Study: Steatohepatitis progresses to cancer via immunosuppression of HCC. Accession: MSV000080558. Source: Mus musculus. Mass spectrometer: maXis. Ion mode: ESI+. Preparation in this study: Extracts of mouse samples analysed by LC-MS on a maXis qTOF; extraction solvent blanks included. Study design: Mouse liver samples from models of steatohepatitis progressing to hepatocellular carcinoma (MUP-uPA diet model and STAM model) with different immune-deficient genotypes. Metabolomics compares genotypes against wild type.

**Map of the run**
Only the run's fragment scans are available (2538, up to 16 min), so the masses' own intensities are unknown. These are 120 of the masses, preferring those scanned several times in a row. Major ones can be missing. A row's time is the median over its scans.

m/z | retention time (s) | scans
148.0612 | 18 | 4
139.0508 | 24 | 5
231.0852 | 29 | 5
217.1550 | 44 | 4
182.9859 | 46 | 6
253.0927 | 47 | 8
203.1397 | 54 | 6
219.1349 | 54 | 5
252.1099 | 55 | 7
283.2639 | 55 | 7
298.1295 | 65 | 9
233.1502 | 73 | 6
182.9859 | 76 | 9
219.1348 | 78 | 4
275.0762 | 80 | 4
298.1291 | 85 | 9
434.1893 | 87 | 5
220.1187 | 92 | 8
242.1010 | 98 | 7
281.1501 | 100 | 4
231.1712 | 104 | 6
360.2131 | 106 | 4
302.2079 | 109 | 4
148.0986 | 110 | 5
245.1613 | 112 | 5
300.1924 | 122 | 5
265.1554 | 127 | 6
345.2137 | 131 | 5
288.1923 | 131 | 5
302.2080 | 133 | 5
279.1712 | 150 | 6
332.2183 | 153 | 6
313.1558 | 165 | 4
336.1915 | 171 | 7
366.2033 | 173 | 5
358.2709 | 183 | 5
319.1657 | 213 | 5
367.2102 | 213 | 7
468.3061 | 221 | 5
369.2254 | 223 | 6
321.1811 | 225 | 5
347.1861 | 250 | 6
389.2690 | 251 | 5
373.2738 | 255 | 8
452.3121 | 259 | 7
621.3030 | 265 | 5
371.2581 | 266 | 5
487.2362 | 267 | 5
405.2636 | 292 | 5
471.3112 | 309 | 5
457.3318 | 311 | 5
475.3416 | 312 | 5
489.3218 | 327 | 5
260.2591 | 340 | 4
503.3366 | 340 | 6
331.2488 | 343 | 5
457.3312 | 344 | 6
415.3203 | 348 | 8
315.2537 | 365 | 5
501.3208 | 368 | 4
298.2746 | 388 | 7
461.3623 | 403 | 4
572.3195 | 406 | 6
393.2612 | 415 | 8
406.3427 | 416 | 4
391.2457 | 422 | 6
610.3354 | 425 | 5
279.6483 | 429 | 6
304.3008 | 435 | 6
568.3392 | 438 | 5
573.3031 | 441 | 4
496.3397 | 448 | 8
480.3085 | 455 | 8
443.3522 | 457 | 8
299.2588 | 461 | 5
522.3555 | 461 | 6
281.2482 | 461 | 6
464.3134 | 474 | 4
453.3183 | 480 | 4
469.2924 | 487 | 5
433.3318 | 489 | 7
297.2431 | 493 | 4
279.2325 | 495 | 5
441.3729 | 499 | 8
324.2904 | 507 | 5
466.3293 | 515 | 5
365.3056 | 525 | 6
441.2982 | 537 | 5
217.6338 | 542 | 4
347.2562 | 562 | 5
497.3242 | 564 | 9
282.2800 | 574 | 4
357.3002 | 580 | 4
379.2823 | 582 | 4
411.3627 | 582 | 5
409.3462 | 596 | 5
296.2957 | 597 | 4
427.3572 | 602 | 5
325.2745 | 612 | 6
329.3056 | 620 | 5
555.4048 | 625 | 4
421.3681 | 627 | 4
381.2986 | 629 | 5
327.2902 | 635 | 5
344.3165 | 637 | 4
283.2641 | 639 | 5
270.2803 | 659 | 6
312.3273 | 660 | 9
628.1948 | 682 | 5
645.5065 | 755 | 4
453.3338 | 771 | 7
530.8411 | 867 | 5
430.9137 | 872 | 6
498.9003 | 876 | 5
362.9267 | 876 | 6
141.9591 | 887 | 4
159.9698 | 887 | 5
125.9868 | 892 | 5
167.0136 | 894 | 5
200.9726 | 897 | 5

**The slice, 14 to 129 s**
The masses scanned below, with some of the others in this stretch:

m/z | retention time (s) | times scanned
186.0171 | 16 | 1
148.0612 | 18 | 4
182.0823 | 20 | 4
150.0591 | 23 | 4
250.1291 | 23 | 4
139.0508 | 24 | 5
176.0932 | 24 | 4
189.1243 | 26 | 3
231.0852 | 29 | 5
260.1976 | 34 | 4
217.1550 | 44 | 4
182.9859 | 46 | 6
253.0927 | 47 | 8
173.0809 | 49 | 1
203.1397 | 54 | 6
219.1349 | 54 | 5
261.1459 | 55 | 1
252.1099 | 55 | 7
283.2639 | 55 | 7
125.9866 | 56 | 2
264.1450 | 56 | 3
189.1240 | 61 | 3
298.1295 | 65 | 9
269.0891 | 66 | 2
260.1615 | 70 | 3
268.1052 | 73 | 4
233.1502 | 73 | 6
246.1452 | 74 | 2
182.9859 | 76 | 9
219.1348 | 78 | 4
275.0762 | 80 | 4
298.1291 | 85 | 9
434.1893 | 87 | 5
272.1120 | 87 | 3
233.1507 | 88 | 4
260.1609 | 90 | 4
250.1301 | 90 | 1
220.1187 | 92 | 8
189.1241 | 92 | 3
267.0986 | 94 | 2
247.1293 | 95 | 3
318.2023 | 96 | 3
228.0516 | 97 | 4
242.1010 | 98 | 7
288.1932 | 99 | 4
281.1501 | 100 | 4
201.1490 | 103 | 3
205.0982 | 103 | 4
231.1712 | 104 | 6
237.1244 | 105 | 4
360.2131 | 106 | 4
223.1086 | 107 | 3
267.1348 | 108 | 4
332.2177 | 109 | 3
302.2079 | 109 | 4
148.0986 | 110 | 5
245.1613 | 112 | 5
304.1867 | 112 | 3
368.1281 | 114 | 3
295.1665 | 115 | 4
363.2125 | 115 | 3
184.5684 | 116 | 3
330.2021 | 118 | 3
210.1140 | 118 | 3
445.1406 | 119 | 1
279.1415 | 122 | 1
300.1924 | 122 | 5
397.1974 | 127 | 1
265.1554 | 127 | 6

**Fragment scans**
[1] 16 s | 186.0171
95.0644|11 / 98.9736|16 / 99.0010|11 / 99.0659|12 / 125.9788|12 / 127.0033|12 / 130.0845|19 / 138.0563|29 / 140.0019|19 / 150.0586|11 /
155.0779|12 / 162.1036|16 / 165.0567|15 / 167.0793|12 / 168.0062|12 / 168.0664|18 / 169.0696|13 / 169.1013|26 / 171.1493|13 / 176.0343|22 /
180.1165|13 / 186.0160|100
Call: Best ion formula, uncertain: C5H9KNO4+. Another ion of the same compound would help confirm this.

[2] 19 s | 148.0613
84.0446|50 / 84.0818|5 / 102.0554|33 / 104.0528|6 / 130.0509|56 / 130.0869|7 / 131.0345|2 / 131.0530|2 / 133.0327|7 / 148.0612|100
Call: glutamic acid, C5H9NO4, [M+H]+, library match (level 2). SMILES NC(CCC(=O)O)C(=O)O A positional isomer or stereoisomer could give the same spectrum.
Assigned peaks: m/z 148.0612 C5H10NO4+ precursor; m/z 131.0345 C5H7O4+ (loss of NH3); m/z 130.0509 C5H8NO3+ (loss of H2O); m/z 102.0554 C4H8NO2+ (loss of CH2O2); m/z 84.0446 C4H6NO+ (loss of CH2O2 + H2O)

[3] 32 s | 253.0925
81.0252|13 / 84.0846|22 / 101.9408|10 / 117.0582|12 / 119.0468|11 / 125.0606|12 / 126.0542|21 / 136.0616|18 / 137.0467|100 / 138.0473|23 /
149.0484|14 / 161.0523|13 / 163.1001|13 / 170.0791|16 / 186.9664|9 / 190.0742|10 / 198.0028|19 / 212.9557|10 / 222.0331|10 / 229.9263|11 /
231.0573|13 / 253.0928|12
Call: Best ion formula, uncertain: C10H13N4O4+. This scan alone may not settle the call. (p = 0.80).
Assigned peaks: m/z 253.0928 C10H13N4O4+ precursor; m/z 137.0467 C5H5N4O+ (loss of C5H8O3); m/z 136.0616 C4H10NO4+ (loss of C6H3N3); m/z 125.0606 C7H9O2+ (loss of C3H4N4O2); m/z 119.0468 C3H7N2O3+ (loss of C7H6N2O)

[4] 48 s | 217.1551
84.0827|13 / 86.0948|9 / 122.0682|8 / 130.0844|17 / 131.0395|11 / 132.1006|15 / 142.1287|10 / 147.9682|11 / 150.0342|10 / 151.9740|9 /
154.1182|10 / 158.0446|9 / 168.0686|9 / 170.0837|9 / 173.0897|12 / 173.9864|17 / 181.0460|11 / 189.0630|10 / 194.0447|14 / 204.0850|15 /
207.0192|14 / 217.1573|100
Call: The ion is C10H21N2O3+. This scan alone may not settle the call.

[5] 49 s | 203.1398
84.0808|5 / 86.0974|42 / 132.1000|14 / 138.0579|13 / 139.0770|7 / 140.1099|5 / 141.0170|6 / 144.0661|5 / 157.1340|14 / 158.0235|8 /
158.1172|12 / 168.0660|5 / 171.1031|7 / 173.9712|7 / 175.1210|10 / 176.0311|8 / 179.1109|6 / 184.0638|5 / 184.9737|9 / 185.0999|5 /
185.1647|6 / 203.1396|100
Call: Likely formula C9H18N2O3 ([M+H]+, ion C9H19N2O3+).

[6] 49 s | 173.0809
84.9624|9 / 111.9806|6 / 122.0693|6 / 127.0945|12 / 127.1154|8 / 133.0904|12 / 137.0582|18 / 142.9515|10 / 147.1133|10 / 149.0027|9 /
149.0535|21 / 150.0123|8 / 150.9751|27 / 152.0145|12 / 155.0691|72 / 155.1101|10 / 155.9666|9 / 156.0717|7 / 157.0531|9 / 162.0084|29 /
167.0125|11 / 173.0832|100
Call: Best ion formula, uncertain: C8H13O4+. Another ion of the same compound would help confirm this.

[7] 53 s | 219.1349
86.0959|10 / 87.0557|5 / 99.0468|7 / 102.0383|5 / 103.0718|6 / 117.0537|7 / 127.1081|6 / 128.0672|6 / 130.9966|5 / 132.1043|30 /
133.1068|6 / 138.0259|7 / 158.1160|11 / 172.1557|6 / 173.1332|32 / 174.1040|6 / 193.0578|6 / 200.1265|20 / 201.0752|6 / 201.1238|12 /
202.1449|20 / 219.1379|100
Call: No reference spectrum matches. Formula: undetermined. Precursor loses H2O to 201.1238. Low-mass fragments fit 117.0537 C5H9O3+, 87.0557 C3H7N2O+, 86.0959 C5H12N+.

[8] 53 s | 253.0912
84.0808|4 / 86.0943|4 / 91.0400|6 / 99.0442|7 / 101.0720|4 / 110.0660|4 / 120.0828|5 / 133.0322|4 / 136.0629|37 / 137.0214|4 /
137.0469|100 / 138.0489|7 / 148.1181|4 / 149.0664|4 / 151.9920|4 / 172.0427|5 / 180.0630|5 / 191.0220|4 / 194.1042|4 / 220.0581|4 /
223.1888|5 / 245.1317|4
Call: Likely formula C10H12N4O4 ([M+H]+, ion C10H13N4O4+). This scan alone may not settle the call. (p = 0.80).
Ranked candidates for C10H12N4O4 [M+H]+: Deoxyinosine, O=c1[nH]cnc2c1ncn2C1CC(O)C(CO)O1: 6%; O=c1[nH]cnc2c1ncn2C1OC(CO)CC1O: 4%; other: 90%
Assigned peaks: m/z 137.0469 C5H5N4O+ (loss of C5H8O3); m/z 101.0720 C4H9N2O+ (loss of C6H4N2O3); m/z 99.0442 C5H7O2+ (loss of C5H6N4O2); m/z 91.0400 C3H7O3+ (loss of C7H6N4O); m/z 84.0808 C5H10N+ (loss of C5H3N3O4)

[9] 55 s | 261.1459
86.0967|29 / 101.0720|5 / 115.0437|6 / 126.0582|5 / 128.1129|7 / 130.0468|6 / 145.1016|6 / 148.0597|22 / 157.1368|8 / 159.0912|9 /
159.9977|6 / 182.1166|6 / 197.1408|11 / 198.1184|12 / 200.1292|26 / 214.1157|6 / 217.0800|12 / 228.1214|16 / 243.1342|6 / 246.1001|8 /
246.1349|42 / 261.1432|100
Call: The ion is C11H21N2O5+. This scan alone may not settle the call.

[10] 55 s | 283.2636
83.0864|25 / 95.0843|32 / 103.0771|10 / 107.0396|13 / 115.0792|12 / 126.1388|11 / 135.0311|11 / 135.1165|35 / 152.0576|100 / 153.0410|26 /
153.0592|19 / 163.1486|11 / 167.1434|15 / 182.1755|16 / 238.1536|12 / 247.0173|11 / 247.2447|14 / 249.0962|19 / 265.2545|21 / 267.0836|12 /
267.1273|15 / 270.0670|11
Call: Best ion formula, uncertain: C18H35O2+. Much of the strong signal is not assigned to this ion.

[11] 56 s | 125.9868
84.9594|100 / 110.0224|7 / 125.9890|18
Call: Best ion formula, uncertain: C3H6Cl2N+. This scan alone may not settle the call. (p = 0.74).
Assigned peaks: m/z 125.9890 C3H6Cl2N+ precursor; m/z 84.9594 CH3Cl2+ (loss of C2H3N)

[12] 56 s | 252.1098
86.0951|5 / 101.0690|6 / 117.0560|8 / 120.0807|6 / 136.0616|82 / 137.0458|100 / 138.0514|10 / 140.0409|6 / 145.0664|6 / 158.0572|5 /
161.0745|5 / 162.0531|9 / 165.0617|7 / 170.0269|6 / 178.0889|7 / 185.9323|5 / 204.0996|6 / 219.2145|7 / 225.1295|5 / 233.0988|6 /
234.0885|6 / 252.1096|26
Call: Best ion formula, uncertain: C10H14N5O3+. (p = 0.68).
Ranked candidates for C10H13N5O3 [M+H]+: cordycepin, Nc1ncnc2c1ncn2C1OC(CO)CC1O: 11%; Oxetanocin A, Nc1ncnc2c1ncn2C1OC(CO)C1CO: 7%; 5'-deoxyadenosine, CC1OC(n2cnc3c(N)ncnc32)C(O)C1O: 5%; Nc1ncnc2c1ncn2C1OCC(CO)C1O: 4%; other: 73%
Assigned peaks: m/z 252.1096 C10H14N5O3+ precursor; m/z 158.0572 C5H8N3O3+ (loss of C5H6N2); m/z 137.0458 C5H5N4O+ (loss of C5H9NO2); m/z 136.0616 C5H6N5+ (loss of C5H8O3); m/z 120.0807 C8H10N+ (loss of C2H4N4O3); m/z 117.0560 C5H9O3+ (loss of C5H5N5)

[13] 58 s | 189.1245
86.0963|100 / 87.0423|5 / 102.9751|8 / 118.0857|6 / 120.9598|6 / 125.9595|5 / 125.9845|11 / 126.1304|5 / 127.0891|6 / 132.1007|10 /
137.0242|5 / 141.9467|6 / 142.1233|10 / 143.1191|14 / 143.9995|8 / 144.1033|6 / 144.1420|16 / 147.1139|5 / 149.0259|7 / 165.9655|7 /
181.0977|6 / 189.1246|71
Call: Likely formula C8H16N2O3 ([M+H]+, ion C8H17N2O3+). (p = 0.89).
Assigned peaks: m/z 189.1246 C8H17N2O3+ precursor; m/z 147.1139 C6H15N2O2+ (loss of C2H2O); m/z 144.1033 C7H14NO2+ (loss of CH3NO); m/z 143.1191 C7H15N2O+ (loss of CH2O2); m/z 118.0857 C5H12NO2+ (loss of C3H5NO); m/z 86.0963 C5H12N+ (loss of C3H5NO3)

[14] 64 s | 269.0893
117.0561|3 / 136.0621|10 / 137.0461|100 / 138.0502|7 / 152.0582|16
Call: Likely Inosine, O=c1nc[nH]c2c1ncn2C1OC(CO)C(O)C1O (C10H12N4O5, [M+H]+). (p = 0.89). Class: Purine nucleosides.
Ranked candidates for C10H12N4O5 [M+H]+: Inosine, O=c1nc[nH]c2c1ncn2C1OC(CO)C(O)C1O: 89%; other: 11%
Assigned peaks: m/z 137.0461 C5H5N4O+ from *n1cnc2c(=O)nc[nH]c21; m/z 136.0621 C4H10NO4+ (loss of C6H3N3O)

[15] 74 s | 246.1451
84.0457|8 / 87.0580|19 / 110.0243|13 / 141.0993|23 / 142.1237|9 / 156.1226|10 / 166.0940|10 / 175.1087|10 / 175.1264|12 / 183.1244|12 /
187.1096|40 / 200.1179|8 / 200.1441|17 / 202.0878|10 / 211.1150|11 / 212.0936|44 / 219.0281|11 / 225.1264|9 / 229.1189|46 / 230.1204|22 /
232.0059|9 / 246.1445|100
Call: Likely formula C10H19N3O4 ([M+H]+, ion C10H20N3O4+).

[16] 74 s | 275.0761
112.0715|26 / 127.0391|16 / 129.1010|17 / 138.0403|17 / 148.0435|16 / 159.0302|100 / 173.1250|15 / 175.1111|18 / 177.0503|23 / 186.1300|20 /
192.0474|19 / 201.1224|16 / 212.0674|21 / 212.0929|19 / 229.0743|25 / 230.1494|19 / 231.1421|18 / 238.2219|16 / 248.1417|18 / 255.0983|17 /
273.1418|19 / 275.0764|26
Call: The ion is C10H12N4NaO4+. Another ion of the same compound would help confirm this.

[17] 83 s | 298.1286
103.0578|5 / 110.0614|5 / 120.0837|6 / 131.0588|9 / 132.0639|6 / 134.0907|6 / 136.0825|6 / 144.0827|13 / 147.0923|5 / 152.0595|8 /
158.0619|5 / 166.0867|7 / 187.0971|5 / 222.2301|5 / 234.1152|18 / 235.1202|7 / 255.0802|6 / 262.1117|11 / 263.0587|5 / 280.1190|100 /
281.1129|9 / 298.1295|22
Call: Best ion formula, uncertain: C14H20NO6+. (p = 0.83).
Assigned peaks: m/z 298.1295 C14H20NO6+ precursor; m/z 280.1190 C14H18NO5+ (loss of H2O); m/z 234.1152 C13H16NO3+ (loss of CH2O2 + H2O); m/z 187.0971 C9H15O4+ (loss of C5H5NO2); m/z 166.0867 C9H12NO2+ (loss of C5H8O4); m/z 158.0619 C10H8NO+; m/z 110.0614 C6H8NO+ (loss of C8H12O5)

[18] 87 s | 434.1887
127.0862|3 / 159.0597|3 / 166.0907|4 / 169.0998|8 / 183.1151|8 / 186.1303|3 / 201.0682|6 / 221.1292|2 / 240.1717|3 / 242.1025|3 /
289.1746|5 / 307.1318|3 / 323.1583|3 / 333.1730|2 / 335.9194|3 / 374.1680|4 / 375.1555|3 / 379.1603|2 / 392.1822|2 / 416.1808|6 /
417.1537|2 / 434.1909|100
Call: Best ion formula, uncertain: C17H32N5O4S2+. This scan alone may not settle the call. (p = 0.68).
Assigned peaks: m/z 434.1909 C17H32N5O4S2+ precursor; m/z 416.1808 C17H30N5O3S2+ (loss of H2O); m/z 392.1822 C15H30N5O3S2+ (loss of C2H2O); m/z 375.1555 C15H27N4O3S2+ (loss of C2H5NO); m/z 374.1680 C15H28N5O2S2+ (loss of C2H4O2); m/z 323.1583 C12H27N4O2S2+ (loss of C5H5NO2); m/z 307.1318 C16H23N2S2+; m/z 240.1717 C12H22N3O2+ (loss of C5H10N2O2S2); m/z 221.1292 C12H17N2O2+; m/z 186.1303 C10H20NS+; m/z 183.1151 C9H15N2O2+; m/z 166.0907 C6H16NO2S+; m/z 159.0597 C6H11N2OS+; m/z 127.0862 C6H11N2O+

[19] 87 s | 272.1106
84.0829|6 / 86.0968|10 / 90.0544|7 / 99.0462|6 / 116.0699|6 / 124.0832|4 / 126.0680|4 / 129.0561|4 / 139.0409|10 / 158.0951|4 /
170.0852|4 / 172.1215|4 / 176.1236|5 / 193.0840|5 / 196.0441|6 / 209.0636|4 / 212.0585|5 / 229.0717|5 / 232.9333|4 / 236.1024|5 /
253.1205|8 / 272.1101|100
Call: Best ion formula, uncertain: C10H19NNaO6+. Another ion of the same compound would help confirm this.

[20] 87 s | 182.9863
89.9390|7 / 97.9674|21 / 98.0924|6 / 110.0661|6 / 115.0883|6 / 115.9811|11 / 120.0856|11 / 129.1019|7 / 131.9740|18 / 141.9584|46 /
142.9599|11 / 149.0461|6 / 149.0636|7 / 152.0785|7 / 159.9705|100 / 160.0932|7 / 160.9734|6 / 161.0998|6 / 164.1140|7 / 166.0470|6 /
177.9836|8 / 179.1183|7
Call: Likely inorganic or metal-containing ion. (p = 0.80)

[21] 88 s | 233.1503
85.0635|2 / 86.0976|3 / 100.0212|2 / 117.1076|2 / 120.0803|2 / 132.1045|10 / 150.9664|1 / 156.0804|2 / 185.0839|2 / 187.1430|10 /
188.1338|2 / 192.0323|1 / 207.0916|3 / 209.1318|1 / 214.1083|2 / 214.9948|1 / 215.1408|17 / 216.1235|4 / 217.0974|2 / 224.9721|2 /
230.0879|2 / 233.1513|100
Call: Likely formula C10H20N2O4 ([M+H]+, ion C10H21N2O4+). (p = 0.83). Class: Carboxylic acids and derivatives.
Assigned peaks: m/z 233.1513 C10H21N2O4+ precursor; m/z 216.1235 C10H18NO4+ (loss of NH3); m/z 215.1408 C10H19N2O3+ (loss of H2O); m/z 187.1430 C9H19N2O2+ (loss of CH2O2); m/z 120.0803 C8H10N+; m/z 86.0976 C5H12N+ (loss of C5H9NO4); m/z 85.0635 C5H9O+ (loss of C5H12N2O3)

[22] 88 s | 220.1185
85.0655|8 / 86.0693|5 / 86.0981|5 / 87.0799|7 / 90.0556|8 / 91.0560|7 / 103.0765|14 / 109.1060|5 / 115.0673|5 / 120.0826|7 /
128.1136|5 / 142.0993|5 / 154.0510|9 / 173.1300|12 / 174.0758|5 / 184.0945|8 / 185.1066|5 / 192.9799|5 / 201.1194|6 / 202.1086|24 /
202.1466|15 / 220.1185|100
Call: Best ion formula, uncertain: C9H18NO5+.

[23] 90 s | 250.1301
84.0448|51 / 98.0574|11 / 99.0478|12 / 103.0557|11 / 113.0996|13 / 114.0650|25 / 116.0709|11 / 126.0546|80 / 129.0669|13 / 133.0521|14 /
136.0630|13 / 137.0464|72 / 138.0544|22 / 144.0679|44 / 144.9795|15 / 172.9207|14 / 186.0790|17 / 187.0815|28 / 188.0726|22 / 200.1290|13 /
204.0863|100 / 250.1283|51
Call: Likely formula C10H19NO6 ([M+H]+, ion C10H20NO6+). This scan alone may not settle the call. (p = 0.74).
Ranked candidates for C10H19NO6 [M+H]+: CCOC1OC(CO)C(O)C(O)C1NC(C)=O: 28%; COC1OC(CO)C(O)C(OC)C1NC(C)=O: 5%; other: 67%
Assigned peaks: m/z 250.1283 C10H20NO6+ precursor; m/z 204.0863 C8H14NO5+ (loss of C2H6O); m/z 138.0544 C7H8NO2+; m/z 126.0546 C6H8NO2+; m/z 116.0709 C5H10NO2+ (loss of C5H10O4); m/z 103.0557 C8H7+; m/z 84.0448 C4H6NO+ (loss of C6H14O5)

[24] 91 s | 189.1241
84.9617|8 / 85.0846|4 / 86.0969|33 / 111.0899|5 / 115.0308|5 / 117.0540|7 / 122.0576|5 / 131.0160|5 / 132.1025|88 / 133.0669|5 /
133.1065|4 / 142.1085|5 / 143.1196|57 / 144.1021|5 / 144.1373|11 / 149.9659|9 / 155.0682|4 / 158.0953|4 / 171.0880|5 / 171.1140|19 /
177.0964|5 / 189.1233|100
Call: [M+H]+ of C8H16N2O3; probably Gly-Leu, CC(C)CC(NC(=O)CN)C(=O)O or a near isomer. (p = 0.77). Class: Carboxylic acids and derivatives.
Assigned peaks: m/z 189.1233 C8H17N2O3+ precursor; m/z 171.1140 C8H15N2O2+ (loss of H2O); m/z 144.1021 C7H14NO2+ (loss of CH3NO); m/z 143.1196 C7H15N2O+ (loss of CH2O2); m/z 132.1025 C6H14NO2+ (loss of C2H3NO); m/z 117.0540 C5H9O3+ (loss of C3H8N2); m/z 86.0969 C5H12N+ (loss of C3H5NO3)

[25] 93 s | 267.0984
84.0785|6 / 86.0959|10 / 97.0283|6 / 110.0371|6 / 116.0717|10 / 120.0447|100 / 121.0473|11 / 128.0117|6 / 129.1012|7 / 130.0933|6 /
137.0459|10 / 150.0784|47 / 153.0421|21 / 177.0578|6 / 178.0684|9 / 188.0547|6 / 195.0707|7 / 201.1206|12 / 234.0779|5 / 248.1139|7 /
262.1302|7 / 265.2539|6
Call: Best ion formula, uncertain: C12H15N2O5+. (p = 0.68).
Ranked candidates for C12H14N2O5 [M+H]+: Aminobenzoyl-glutamate, Nc1ccc(C(=O)NC(CCC(=O)O)C(=O)O)cc1: 31%; other: 69%
Assigned peaks: m/z 188.0547 C7H10NO5+ (loss of C5H5N); m/z 137.0459 C4H9O5+ (loss of C8H6N2); m/z 120.0447 C7H6NO+ (loss of C5H9NO4); m/z 116.0717 C5H10NO2+ (loss of C7H5NO3); m/z 97.0283 C5H5O2+ (loss of C7H10N2O3)

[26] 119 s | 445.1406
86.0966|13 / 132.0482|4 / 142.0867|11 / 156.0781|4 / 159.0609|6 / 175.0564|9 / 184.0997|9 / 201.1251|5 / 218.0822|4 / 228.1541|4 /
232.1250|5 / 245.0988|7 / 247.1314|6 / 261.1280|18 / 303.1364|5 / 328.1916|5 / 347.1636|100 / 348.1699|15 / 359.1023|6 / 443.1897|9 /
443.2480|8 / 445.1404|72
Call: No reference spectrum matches. Formula: undetermined. Precursor loses H3PO4 to 347.1636. Low-mass fragments fit 86.0966 C5H12N+.

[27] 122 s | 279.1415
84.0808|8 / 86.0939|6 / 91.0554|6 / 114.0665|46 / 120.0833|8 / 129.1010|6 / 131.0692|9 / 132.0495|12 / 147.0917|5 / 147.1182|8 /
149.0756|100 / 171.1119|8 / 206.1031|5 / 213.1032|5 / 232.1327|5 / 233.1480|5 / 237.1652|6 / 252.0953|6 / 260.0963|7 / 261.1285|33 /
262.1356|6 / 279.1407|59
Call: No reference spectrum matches. Formula: undetermined. Low-mass fragments fit 147.1182 C11H15+, 91.0554 C7H7+, 84.0808 C5H10N+.

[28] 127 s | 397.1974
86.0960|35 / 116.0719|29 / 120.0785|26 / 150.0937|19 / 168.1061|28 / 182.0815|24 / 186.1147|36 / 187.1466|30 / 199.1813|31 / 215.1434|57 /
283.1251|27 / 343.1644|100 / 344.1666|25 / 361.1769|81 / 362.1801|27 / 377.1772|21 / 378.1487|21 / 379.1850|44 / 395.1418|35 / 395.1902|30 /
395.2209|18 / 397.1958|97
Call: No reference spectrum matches. Tentative formulas, best first: C17H30N2NaO7+ 0.09. Precursor loses H2O to 379.1850, 2 H2O to 361.1769, 3 H2O to 343.1644. Low-mass fragments fit 116.0719 C5H10NO2+, 86.0960 C5H12N+.

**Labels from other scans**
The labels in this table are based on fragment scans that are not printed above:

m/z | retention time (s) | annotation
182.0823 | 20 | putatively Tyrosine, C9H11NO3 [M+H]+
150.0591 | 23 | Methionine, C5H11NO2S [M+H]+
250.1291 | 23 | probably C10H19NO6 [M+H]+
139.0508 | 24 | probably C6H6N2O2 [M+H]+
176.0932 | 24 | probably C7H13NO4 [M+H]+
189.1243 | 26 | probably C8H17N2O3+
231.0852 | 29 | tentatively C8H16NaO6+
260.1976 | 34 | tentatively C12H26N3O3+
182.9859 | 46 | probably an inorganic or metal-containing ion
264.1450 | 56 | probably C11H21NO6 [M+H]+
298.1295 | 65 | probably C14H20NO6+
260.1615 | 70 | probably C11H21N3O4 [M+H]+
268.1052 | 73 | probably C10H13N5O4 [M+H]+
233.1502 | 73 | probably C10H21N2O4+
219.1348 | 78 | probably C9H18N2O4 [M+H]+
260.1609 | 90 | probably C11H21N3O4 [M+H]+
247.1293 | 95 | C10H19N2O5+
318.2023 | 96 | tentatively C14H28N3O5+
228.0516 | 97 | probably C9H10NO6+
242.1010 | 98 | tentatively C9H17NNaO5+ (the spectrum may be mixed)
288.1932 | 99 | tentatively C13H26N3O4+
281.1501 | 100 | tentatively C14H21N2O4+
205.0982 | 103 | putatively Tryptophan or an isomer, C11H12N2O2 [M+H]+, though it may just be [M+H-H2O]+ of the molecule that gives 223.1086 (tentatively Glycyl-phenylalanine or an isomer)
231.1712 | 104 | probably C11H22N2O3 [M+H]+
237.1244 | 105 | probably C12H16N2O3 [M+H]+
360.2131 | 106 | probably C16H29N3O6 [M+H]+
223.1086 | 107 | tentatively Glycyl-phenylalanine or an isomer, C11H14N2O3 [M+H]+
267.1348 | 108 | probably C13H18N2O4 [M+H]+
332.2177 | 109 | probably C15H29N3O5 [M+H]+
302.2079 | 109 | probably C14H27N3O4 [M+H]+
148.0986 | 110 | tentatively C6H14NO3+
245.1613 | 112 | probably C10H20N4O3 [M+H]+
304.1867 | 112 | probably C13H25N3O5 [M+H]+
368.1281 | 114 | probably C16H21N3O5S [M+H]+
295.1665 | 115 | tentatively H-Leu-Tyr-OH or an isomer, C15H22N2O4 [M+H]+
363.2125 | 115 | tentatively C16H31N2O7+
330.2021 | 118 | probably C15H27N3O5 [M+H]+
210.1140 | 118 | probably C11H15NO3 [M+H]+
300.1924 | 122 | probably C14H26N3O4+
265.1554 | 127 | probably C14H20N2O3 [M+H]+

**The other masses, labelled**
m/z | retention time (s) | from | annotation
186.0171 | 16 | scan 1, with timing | probably [M+K]+ of the molecule that gives 148.0612 (putatively glutamic acid)
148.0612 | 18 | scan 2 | putatively glutamic acid, C5H9NO4 [M+H]+
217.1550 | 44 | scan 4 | probably C10H21N2O3+
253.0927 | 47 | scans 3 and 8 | probably C10H12N4O4 [M+H]+
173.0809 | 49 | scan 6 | tentatively C8H13O4+
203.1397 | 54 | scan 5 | probably C9H18N2O3 [M+H]+
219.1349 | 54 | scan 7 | unlabelled
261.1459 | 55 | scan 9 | probably C11H21N2O5+
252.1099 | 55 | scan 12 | tentatively C10H14N5O3+
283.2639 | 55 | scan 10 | tentatively C18H35O2+ (the spectrum may be mixed)
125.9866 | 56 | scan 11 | tentatively C3H6Cl2N+
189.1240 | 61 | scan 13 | probably C8H16N2O3 [M+H]+
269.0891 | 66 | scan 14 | likely Inosine, C10H12N4O5 [M+H]+
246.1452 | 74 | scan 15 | probably C10H19N3O4 [M+H]+
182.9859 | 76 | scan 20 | probably an inorganic or metal-containing ion
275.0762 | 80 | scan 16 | probably C10H12N4NaO4+
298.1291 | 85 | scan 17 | tentatively C14H20NO6+
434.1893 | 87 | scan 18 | tentatively C17H32N5O4S2+
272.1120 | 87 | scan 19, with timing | probably [M+Na]+ of the molecule that gives 250.1301 (C10H19NO6)
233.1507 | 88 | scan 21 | probably C10H20N2O4 [M+H]+
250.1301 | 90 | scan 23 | probably C10H19NO6 [M+H]+
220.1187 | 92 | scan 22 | tentatively C9H18NO5+
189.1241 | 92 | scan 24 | likely Gly-Leu or an isomer, C8H16N2O3 [M+H]+
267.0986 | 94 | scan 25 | tentatively C12H15N2O5+
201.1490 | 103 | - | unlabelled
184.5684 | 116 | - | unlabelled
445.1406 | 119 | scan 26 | unlabelled
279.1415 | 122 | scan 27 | unlabelled
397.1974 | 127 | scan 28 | unlabelled

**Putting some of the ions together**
- At 18 s, 2 masses probably come from one molecule, putatively glutamic acid (C5H9NO4): 148.0612 [M+H]+ and 186.0171 [M+K]+.
- At 90 s, 2 masses probably come from one molecule, C10H19NO6: 250.1301 [M+H]+ and 272.1120 [M+Na]+.